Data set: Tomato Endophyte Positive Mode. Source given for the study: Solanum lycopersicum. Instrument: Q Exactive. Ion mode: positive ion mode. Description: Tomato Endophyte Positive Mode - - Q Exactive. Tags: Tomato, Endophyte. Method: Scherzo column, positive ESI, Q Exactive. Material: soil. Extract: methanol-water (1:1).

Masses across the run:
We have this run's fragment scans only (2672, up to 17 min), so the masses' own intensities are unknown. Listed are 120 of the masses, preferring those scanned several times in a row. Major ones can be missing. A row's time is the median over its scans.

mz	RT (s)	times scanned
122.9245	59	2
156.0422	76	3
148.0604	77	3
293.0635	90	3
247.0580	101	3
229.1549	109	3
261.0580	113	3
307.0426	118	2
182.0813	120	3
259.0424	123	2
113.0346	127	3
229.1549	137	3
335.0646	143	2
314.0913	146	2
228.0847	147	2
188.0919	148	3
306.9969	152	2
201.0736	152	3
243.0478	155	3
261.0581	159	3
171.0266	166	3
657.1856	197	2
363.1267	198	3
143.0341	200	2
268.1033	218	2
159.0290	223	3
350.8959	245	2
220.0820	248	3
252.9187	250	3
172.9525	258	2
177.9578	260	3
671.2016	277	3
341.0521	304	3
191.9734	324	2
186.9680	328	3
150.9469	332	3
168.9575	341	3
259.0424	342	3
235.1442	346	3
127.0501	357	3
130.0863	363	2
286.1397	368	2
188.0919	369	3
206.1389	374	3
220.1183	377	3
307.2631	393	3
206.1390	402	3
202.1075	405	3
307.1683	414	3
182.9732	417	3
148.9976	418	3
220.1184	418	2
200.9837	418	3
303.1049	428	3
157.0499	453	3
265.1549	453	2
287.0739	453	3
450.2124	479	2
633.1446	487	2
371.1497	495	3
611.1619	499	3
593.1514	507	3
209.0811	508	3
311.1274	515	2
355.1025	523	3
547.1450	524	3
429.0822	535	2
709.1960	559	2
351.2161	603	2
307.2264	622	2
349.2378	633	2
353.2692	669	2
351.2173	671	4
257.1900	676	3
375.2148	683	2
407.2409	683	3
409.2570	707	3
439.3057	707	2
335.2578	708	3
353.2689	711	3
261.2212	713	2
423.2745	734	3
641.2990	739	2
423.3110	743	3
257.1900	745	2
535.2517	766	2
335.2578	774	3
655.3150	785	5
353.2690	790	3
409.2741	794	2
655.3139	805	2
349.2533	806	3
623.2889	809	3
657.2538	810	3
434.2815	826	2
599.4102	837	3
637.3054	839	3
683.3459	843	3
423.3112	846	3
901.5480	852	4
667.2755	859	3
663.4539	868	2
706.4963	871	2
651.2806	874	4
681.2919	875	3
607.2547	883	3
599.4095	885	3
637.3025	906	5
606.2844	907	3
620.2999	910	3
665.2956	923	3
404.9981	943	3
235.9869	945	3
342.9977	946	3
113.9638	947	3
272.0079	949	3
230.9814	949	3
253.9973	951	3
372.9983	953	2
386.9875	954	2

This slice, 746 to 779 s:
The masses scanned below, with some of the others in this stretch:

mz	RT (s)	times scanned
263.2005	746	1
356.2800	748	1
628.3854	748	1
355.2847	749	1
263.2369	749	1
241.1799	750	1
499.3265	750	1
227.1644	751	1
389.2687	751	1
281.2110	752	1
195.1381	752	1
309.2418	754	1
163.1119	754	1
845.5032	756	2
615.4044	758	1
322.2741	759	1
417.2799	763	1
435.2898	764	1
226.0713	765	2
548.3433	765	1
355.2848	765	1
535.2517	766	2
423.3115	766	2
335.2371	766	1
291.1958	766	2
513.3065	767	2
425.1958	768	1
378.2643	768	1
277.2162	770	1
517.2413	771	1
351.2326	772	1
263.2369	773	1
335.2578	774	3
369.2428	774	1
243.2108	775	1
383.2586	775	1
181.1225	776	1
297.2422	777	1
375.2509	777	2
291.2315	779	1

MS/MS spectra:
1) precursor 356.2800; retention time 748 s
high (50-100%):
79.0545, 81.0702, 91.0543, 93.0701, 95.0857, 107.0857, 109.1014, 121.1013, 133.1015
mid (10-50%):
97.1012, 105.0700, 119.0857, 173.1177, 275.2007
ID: Ion formula C20H38NO4+; adduct and structure open.
Annotated peaks:
- 275.2007 = C18H27O2+
- 173.1177 = C9H17O3+
- 133.1015 = C10H13+
- 121.1013 = C9H13+
- 119.0857 = C9H11+
- 109.1014 = C8H13+
- 107.0857 = C8H11+
- 105.0700 = C8H9+
- 97.1012 = C7H13+
- 95.0857 = C7H11+
- 93.0701 = C7H9+
- 91.0543 = C7H7+
- 81.0702 = C6H9+
- 79.0545 = C6H7+

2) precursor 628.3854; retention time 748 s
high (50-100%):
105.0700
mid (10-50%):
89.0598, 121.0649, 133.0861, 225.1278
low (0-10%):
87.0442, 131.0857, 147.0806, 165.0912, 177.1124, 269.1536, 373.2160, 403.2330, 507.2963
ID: Ion formula probably C36H54NO8+. This scan alone may not settle the call.
Annotated peaks:
- 507.2963 = C28H43O8+
- 403.2330 = C20H35O8+
- 269.1536 = C18H21O2+
- 225.1278 = C16H17O+
- 165.0912 = C10H13O2+
- 147.0806 = C10H11O+
- 131.0857 = C10H11+
- 121.0649 = C8H9O+
- 105.0700 = C8H9+
- 87.0442 = C4H7O2+

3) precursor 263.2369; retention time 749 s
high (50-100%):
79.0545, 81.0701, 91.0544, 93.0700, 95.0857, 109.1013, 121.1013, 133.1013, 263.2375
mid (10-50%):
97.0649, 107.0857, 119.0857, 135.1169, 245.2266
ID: Ion formula C18H31O+; adduct and structure open. Likely class: Fatty Acyls.
Annotated peaks:
- 263.2375 = precursor
- 245.2266 = C18H29+ loss of H2O
- 135.1169 = C10H15+
- 133.1013 = C10H13+
- 121.1013 = C9H13+
- 119.0857 = C9H11+
- 109.1013 = C8H13+
- 107.0857 = C8H11+
- 97.0649 = C6H9O+
- 95.0857 = C7H11+
- 93.0700 = C7H9+
- 91.0544 = C7H7+
- 81.0701 = C6H9+
- 79.0545 = C6H7+

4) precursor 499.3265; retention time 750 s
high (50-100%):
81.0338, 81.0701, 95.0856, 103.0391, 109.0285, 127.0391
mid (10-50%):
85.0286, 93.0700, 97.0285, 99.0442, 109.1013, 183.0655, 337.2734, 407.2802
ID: Ion formula probably C27H47O8+.
Annotated peaks:
- 407.2802 = C24H39O5+ loss of C3H8O3
- 337.2734 = C21H37O3+
- 183.0655 = C9H11O4+
- 127.0391 = C6H7O3+
- 109.1013 = C8H13+
- 109.0285 = C6H5O2+
- 103.0391 = C4H7O3+
- 99.0442 = C5H7O2+
- 97.0285 = C5H5O2+
- 95.0856 = C7H11+
- 93.0700 = C7H9+
- 85.0286 = C4H5O2+
- 81.0701 = C6H9+
- 81.0338 = C5H5O+

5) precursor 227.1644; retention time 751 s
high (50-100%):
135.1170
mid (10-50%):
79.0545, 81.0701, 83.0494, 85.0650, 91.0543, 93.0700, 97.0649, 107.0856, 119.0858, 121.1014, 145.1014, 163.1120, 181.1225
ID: Ion formula C13H23O3+; adduct and structure open.
Annotated peaks:
- 181.1225 = C11H17O2+ loss of C2H6O
- 163.1120 = C11H15O+
- 145.1014 = C11H13+
- 135.1170 = C10H15+ loss of C3H8O3
- 121.1014 = C9H13+
- 119.0858 = C9H11+
- 107.0856 = C8H11+
- 97.0649 = C6H9O+
- 93.0700 = C7H9+
- 91.0543 = C7H7+
- 85.0650 = C5H9O+
- 83.0494 = C5H7O+
- 81.0701 = C6H9+
- 79.0545 = C6H7+

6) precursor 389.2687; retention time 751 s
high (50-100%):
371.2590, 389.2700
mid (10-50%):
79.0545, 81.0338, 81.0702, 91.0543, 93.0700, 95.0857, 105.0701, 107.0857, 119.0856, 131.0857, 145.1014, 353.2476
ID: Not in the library, but it fragments like Bufalin (CC12CCC(O)CC1CCC1C2CCC2(C)C(c3ccc(=O)oc3)CCC12O) offset by +2.0157 = +H2. Ion C24H37O4+, neutral C24H36O4. Reads as two more hydrogens (a reduced form). The formula is firmer than the structure.
Annotated peaks:
- 389.2700 = precursor
- 371.2590 = C24H35O3+ loss of H2O
- 353.2476 = C24H33O2+ loss of 2 H2O
- 145.1014 = C11H13+
- 131.0857 = C10H11+
- 119.0856 = C9H11+
- 107.0857 = C8H11+
- 105.0701 = C8H9+
- 95.0857 = C7H11+
- 93.0700 = C7H9+
- 91.0543 = C7H7+
- 81.0702 = C6H9+
- 79.0545 = C6H7+

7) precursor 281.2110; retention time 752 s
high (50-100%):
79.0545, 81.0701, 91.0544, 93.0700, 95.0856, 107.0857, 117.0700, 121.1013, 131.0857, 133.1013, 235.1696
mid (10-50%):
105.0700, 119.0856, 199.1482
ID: Ion formula C17H29O3+; adduct and structure open.
Annotated peaks:
- 235.1696 = C15H23O2+ loss of C2H6O
- 199.1482 = C15H19+
- 133.1013 = C10H13+
- 131.0857 = C10H11+
- 121.1013 = C9H13+
- 119.0856 = C9H11+
- 117.0700 = C9H9+
- 107.0857 = C8H11+
- 105.0700 = C8H9+
- 95.0856 = C7H11+
- 93.0700 = C7H9+
- 91.0544 = C7H7+
- 81.0701 = C6H9+
- 79.0545 = C6H7+

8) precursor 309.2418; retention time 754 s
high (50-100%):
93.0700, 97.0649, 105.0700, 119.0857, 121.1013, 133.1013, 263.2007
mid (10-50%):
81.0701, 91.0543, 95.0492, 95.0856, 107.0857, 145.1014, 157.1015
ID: Ion formula C19H33O3+; adduct and structure open. Likely class: Fatty Acyls.
Annotated peaks:
- 263.2007 = C17H27O2+ loss of C2H6O
- 157.1015 = C12H13+
- 145.1014 = C11H13+
- 133.1013 = C10H13+
- 121.1013 = C9H13+
- 119.0857 = C9H11+
- 107.0857 = C8H11+
- 105.0700 = C8H9+
- 97.0649 = C6H9O+
- 95.0856 = C7H11+
- 95.0492 = C6H7O+
- 93.0700 = C7H9+
- 91.0543 = C7H7+
- 81.0701 = C6H9+

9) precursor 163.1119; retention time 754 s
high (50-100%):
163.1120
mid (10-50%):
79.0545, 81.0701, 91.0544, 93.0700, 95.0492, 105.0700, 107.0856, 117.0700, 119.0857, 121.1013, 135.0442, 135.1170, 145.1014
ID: Ion formula C11H15O+; adduct and structure open.
Annotated peaks:
- 163.1120 = precursor
- 145.1014 = C11H13+ loss of H2O
- 135.1170 = C10H15+ loss of CO
- 121.1013 = C9H13+ loss of C2H2O
- 119.0857 = C9H11+ loss of C2H4O
- 117.0700 = C9H9+ loss of C2H6O
- 107.0856 = C8H11+ loss of C3H4O
- 105.0700 = C8H9+ loss of C3H6O
- 95.0492 = C6H7O+ loss of C5H8
- 93.0700 = C7H9+ loss of C4H6O
- 91.0544 = C7H7+ loss of C4H8O
- 81.0701 = C6H9+ loss of C5H6O
- 79.0545 = C6H7+ loss of C5H8O

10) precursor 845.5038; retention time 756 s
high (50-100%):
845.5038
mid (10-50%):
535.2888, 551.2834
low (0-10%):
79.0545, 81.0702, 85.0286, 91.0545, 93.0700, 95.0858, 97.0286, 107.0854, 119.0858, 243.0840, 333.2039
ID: Low-mass fragments fit 119.0858 C9H11+, 107.0854 C8H11+, 97.0286 C5H5O2+, 95.0858 C7H11+, 93.0700 C7H9+, 91.0545 C7H7+, 85.0286 C4H5O2+, 81.0702 C6H9+, 79.0545 C6H7+. Possible markers: 91.0545 (benzyl or tropylium).

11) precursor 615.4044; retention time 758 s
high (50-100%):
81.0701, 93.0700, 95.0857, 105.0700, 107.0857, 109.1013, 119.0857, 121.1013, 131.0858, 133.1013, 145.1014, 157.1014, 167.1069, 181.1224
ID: Ion C40H55O5+, likely [M+H]+ of C40H54O5; structure open. Likely class: Prenol lipids.
Annotated peaks:
- 181.1224 = C11H17O2+
- 167.1069 = C10H15O2+
- 157.1014 = C12H13+
- 145.1014 = C11H13+
- 133.1013 = C10H13+
- 131.0858 = C10H11+
- 121.1013 = C9H13+
- 119.0857 = C9H11+
- 109.1013 = C8H13+
- 107.0857 = C8H11+
- 105.0700 = C8H9+
- 95.0857 = C7H11+
- 93.0700 = C7H9+
- 81.0701 = C6H9+

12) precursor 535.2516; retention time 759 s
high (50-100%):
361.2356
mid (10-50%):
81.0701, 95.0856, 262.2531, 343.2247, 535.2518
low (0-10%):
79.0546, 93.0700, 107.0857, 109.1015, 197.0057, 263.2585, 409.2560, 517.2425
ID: Ion C26H40NaO10+, likely [M+Na]+ of C26H40O10; structure open.
Annotated peaks:
- 535.2518 = precursor
- 517.2425 = C26H38NaO9+ loss of H2O
- 361.2356 = C20H34NaO4+
- 343.2247 = C20H32NaO3+
- 197.0057 = C6H6NaO6+
- 109.1015 = C8H13+
- 107.0857 = C8H11+
- 95.0856 = C7H11+
- 93.0700 = C7H9+
- 81.0701 = C6H9+
- 79.0546 = C6H7+

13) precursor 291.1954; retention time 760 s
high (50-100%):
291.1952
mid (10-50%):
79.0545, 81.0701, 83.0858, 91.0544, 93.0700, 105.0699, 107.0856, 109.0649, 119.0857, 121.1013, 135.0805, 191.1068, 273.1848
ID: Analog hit: 8-[3-oxo-2-[(E)-pent-2-enyl]cyclopenten-1-yl]octanoic acid | CCC=CCC1=C(CCCCCCCC(=O)O)CCC1=O | [M+H]+ | delta -2.0157 | -H2. So [M+H]+ of C18H26O3. Most simply two fewer hydrogens (one more ring or double bond), position undetermined. The link is tentative.
Annotated peaks:
- 291.1952 = precursor
- 273.1848 = C18H25O2+ loss of H2O
- 135.0805 = C9H11O+
- 121.1013 = C9H13+
- 119.0857 = C9H11+
- 109.0649 = C7H9O+
- 107.0856 = C8H11+
- 105.0699 = C8H9+
- 93.0700 = C7H9+
- 91.0544 = C7H7+
- 81.0701 = C6H9+
- 79.0545 = C6H7+

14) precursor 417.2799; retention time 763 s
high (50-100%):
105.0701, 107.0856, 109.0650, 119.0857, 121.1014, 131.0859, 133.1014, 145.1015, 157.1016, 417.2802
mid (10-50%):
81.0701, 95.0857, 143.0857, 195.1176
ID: Ion formula probably C29H37O2+.
Annotated peaks:
- 417.2802 = precursor
- 195.1176 = C15H15+
- 157.1016 = C12H13+
- 145.1015 = C11H13+
- 143.0857 = C11H11+
- 133.1014 = C10H13+
- 131.0859 = C10H11+
- 121.1014 = C9H13+
- 119.0857 = C9H11+
- 109.0650 = C7H9O+
- 107.0856 = C8H11+
- 105.0701 = C8H9+
- 95.0857 = C7H11+
- 81.0701 = C6H9+

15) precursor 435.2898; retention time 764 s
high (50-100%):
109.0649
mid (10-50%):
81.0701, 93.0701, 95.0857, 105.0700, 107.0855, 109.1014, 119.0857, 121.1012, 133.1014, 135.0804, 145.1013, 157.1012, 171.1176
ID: Low-mass fragments fit 171.1176 C13H15+, 157.1012 C12H13+, 145.1013 C11H13+, 133.1014 C10H13+, 121.1012 C9H13+, 119.0857 C9H11+, 109.1014 C8H13+, 109.0649 C7H9O+, 107.0855 C8H11+, 105.0700 C8H9+, 95.0857 C7H11+, 93.0701 C7H9+, 81.0701 C6H9+.

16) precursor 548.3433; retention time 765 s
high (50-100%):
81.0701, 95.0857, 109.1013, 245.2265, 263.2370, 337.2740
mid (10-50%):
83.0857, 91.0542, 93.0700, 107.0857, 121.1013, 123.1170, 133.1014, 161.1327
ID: Ion C27H50NO10+, likely [M+NH4]+ of C27H46O10; structure open. Likely class: Fatty Acyls.
Annotated peaks:
- 337.2740 = C21H37O3+
- 263.2370 = C18H31O+
- 245.2265 = C18H29+
- 161.1327 = C12H17+
- 133.1014 = C10H13+
- 123.1170 = C9H15+
- 121.1013 = C9H13+
- 109.1013 = C8H13+
- 107.0857 = C8H11+
- 95.0857 = C7H11+
- 93.0700 = C7H9+
- 91.0542 = C7H7+
- 83.0857 = C6H11+
- 81.0701 = C6H9+

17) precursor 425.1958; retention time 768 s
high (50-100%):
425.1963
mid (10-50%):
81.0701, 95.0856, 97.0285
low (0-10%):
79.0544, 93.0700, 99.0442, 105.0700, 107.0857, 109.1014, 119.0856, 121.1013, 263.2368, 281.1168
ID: Ion formula probably C25H29O6+.
Annotated peaks:
- 425.1963 = precursor
- 281.1168 = C18H17O3+
- 121.1013 = C9H13+
- 119.0856 = C9H11+
- 109.1014 = C8H13+
- 107.0857 = C8H11+
- 105.0700 = C8H9+
- 99.0442 = C5H7O2+
- 97.0285 = C5H5O2+
- 95.0856 = C7H11+
- 93.0700 = C7H9+
- 81.0701 = C6H9+
- 79.0544 = C6H7+

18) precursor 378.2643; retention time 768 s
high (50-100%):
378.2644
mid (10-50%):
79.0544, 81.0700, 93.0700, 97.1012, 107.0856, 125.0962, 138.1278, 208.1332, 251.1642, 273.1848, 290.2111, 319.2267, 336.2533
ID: Ion formula C22H36NO4+; adduct and structure open.
Annotated peaks:
- 378.2644 = precursor
- 336.2533 = C20H34NO3+ loss of C2H2O
- 319.2267 = C20H31O3+ loss of C2H5NO
- 290.2111 = C18H28NO2+ loss of C4H8O2
- 273.1848 = C18H25O2+
- 251.1642 = C15H23O3+
- 208.1332 = C12H18NO2+
- 138.1278 = C9H16N+
- 125.0962 = C8H13O+
- 107.0856 = C8H11+
- 97.1012 = C7H13+
- 93.0700 = C7H9+
- 81.0700 = C6H9+
- 79.0544 = C6H7+

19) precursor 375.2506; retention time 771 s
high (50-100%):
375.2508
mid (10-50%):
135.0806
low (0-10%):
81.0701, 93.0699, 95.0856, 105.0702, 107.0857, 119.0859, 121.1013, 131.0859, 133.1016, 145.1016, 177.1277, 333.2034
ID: Ion formula probably C21H36NaO4+. This ion alone may not settle the call.
Annotated peaks:
- 375.2508 = precursor
- 333.2034 = C18H30NaO4+ loss of C3H6
- 177.1277 = C12H17O+
- 145.1016 = C11H13+
- 135.0806 = C9H11O+
- 133.1016 = C10H13+
- 131.0859 = C10H11+
- 121.1013 = C9H13+
- 119.0859 = C9H11+
- 107.0857 = C8H11+
- 105.0702 = C8H9+
- 95.0856 = C7H11+
- 93.0699 = C7H9+
- 81.0701 = C6H9+

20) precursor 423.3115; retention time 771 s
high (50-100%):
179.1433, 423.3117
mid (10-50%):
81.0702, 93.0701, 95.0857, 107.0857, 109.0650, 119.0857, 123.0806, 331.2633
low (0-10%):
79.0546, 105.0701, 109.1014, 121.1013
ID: Ion C25H43O5+, likely [M+H]+ of C25H42O5; structure open.
Structure candidates for C25H42O5 [M+H]+, most likely first:
- CCCCCc1oc(C=CCCCCCCCCC(=O)OCC(O)CO)c(C)c1C (in silico), p=0.16
- not listed, p=0.84
Annotated peaks:
- 423.3117 = precursor
- 331.2633 = C22H35O2+ loss of C3H8O3
- 179.1433 = C12H19O+
- 123.0806 = C8H11O+
- 121.1013 = C9H13+
- 119.0857 = C9H11+
- 109.1014 = C8H13+
- 109.0650 = C7H9O+
- 107.0857 = C8H11+
- 105.0701 = C8H9+
- 95.0857 = C7H11+
- 93.0701 = C7H9+
- 81.0702 = C6H9+
- 79.0546 = C6H7+

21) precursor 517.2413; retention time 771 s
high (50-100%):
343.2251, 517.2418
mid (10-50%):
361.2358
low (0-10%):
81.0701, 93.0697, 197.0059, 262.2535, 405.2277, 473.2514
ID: Ion C26H38NaO9+, likely [M+Na]+ of C26H38O9; structure open.
Annotated peaks:
- 517.2418 = precursor
- 473.2514 = C25H38NaO7+ loss of CO2
- 361.2358 = C20H34NaO4+
- 343.2251 = C20H32NaO3+
- 197.0059 = C6H6NaO6+

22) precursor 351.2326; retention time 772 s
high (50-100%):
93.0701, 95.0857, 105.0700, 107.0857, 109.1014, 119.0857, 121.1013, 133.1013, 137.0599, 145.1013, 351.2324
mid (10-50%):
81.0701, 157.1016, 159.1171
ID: Ion formula C24H31O2+; adduct and structure open.
Annotated peaks:
- 351.2324 = precursor
- 159.1171 = C12H15+
- 157.1016 = C12H13+
- 145.1013 = C11H13+
- 137.0599 = C8H9O2+
- 133.1013 = C10H13+
- 121.1013 = C9H13+
- 119.0857 = C9H11+
- 109.1014 = C8H13+
- 107.0857 = C8H11+
- 105.0700 = C8H9+
- 95.0857 = C7H11+
- 93.0701 = C7H9+
- 81.0701 = C6H9+

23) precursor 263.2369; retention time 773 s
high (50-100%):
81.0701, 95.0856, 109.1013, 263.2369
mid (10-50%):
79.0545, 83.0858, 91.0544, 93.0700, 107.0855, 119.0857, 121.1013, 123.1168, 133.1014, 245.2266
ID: Ion formula C18H31O+; adduct and structure open.
Annotated peaks:
- 263.2369 = precursor
- 245.2266 = C18H29+ loss of H2O
- 133.1014 = C10H13+
- 123.1168 = C9H15+
- 121.1013 = C9H13+
- 119.0857 = C9H11+
- 109.1013 = C8H13+
- 107.0855 = C8H11+
- 95.0856 = C7H11+
- 93.0700 = C7H9+
- 91.0544 = C7H7+
- 83.0858 = C6H11+
- 81.0701 = C6H9+
- 79.0545 = C6H7+

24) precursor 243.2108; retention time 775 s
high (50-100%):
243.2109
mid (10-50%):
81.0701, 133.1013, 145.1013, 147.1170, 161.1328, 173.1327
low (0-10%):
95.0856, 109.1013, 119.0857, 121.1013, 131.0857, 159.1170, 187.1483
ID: Ion formula C18H27+; adduct and structure open.
Annotated peaks:
- 243.2109 = precursor
- 187.1483 = C14H19+ loss of C4H8
- 173.1327 = C13H17+ loss of C5H10
- 161.1328 = C12H17+ loss of C6H10
- 159.1170 = C12H15+ loss of C6H12
- 147.1170 = C11H15+ loss of C7H12
- 145.1013 = C11H13+ loss of C7H14
- 133.1013 = C10H13+
- 131.0857 = C10H11+
- 121.1013 = C9H13+
- 119.0857 = C9H11+
- 109.1013 = C8H13+
- 95.0856 = C7H11+
- 81.0701 = C6H9+

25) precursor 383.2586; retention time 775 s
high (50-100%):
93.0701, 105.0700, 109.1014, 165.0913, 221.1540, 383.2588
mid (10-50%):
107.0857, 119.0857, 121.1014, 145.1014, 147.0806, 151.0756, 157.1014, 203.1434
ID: Ion formula C25H35O3+; adduct and structure open.
Annotated peaks:
- 383.2588 = precursor
- 221.1540 = C14H21O2+
- 203.1434 = C14H19O+
- 165.0913 = C10H13O2+
- 157.1014 = C12H13+
- 151.0756 = C9H11O2+
- 147.0806 = C10H11O+
- 145.1014 = C11H13+
- 121.1014 = C9H13+
- 119.0857 = C9H11+
- 109.1014 = C8H13+
- 107.0857 = C8H11+
- 105.0700 = C8H9+
- 93.0701 = C7H9+

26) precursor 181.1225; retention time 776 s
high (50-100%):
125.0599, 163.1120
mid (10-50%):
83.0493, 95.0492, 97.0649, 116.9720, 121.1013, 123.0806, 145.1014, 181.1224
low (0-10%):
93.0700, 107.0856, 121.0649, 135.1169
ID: Ion C11H17O2+, likely [M+H]+ of C11H16O2; structure open.
Structure candidates for C11H16O2 [M+H]+, most likely first:
- 3-methyl-1-(7-oxabicyclo[2.2.1]heptan-2-yl)but-2-en-1-one, CC(C)=CC(=O)C1CC2CCC1O2, p=0.10
- 2,2-dimethyl-5,6,7,8-tetrahydro-3H-chromen-4-one, CC1(C)CC(=O)C2=C(CCCC2)O1, p=0.06
- CC(C)=CC(=O)CC1CCCC1=O (in silico), p=0.03
- not listed, p=0.81
Annotated peaks:
- 181.1224 = precursor
- 163.1120 = C11H15O+ loss of H2O
- 145.1014 = C11H13+ loss of 2 H2O
- 135.1169 = C10H15+ loss of CH2O2
- 125.0599 = C7H9O2+ loss of C4H8
- 123.0806 = C8H11O+ loss of C3H6O
- 121.1013 = C9H13+ loss of C2H4O2
- 121.0649 = C8H9O+ loss of C3H8O
- 107.0856 = C8H11+ loss of C3H6O2
- 97.0649 = C6H9O+ loss of C5H8O
- 95.0492 = C6H7O+ loss of C5H10O
- 93.0700 = C7H9+ loss of C4H8O2
- 83.0493 = C5H7O+ loss of C6H10O

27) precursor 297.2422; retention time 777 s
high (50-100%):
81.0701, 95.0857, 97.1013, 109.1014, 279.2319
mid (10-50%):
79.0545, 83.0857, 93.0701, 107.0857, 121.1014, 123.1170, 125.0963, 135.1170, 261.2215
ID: Ion formula C18H33O3+; adduct and structure open.
Annotated peaks:
- 279.2319 = C18H31O2+ loss of H2O
- 261.2215 = C18H29O+ loss of 2 H2O
- 135.1170 = C10H15+
- 125.0963 = C8H13O+
- 123.1170 = C9H15+
- 121.1014 = C9H13+
- 109.1014 = C8H13+
- 107.0857 = C8H11+
- 97.1013 = C7H13+
- 95.0857 = C7H11+
- 93.0701 = C7H9+
- 83.0857 = C6H11+
- 81.0701 = C6H9+
- 79.0545 = C6H7+

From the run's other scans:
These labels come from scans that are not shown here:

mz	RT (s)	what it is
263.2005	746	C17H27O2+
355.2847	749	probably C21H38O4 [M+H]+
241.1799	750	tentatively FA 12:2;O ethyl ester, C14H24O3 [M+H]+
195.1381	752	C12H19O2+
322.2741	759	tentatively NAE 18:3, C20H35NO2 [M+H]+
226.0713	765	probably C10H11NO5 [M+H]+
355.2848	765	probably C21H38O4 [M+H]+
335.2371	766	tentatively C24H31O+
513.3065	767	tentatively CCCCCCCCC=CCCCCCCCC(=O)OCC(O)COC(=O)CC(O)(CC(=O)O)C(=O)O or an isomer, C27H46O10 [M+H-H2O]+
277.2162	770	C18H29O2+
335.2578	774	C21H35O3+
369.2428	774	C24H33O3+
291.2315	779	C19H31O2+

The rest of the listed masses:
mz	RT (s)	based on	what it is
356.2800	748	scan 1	C20H38NO4+
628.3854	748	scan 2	tentatively C36H54NO8+, in a PEG-type series, so probably a contaminant
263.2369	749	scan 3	C18H31O+
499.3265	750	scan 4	tentatively C27H47O8+
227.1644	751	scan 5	C13H23O3+
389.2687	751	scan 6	C24H37O4+
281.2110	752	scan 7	C17H29O3+
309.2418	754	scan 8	C19H33O3+
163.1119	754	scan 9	C11H15O+
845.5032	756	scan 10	no label
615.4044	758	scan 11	probably C40H54O5 [M+H]+
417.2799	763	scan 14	tentatively C29H37O2+
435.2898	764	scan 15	no label
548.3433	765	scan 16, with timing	probably [M+NH4]+ of the molecule that gives 513.3065 (C27H46O10)
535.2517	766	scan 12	probably C26H40O10 [M+Na]+
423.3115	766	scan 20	probably C25H42O5 [M+H]+
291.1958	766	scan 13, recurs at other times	probably C18H26O3 [M+H]+ (perhaps background, or a peak's tail)
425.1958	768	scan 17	tentatively C25H29O6+
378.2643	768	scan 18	C22H36NO4+
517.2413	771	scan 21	probably C26H38O9 [M+Na]+
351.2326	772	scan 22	C24H31O2+
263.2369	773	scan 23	C18H31O+
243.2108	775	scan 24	C18H27+
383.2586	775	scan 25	C25H35O3+
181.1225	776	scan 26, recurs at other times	probably C11H16O2 [M+H]+ (perhaps background, or a peak's tail)
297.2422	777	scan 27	C18H33O3+
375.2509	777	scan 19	tentatively C21H36NaO4+

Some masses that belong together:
- At 767 s, 2 masses probably come from one molecule, tentatively CCCCCCCCC=CCCCCCCCC(=O)OCC(O)COC(=O)CC(O)(CC(=O)O)C(=O)O or an isomer (C27H46O10): 513.3065 [M+H-H2O]+ and 548.3433 [M+NH4]+.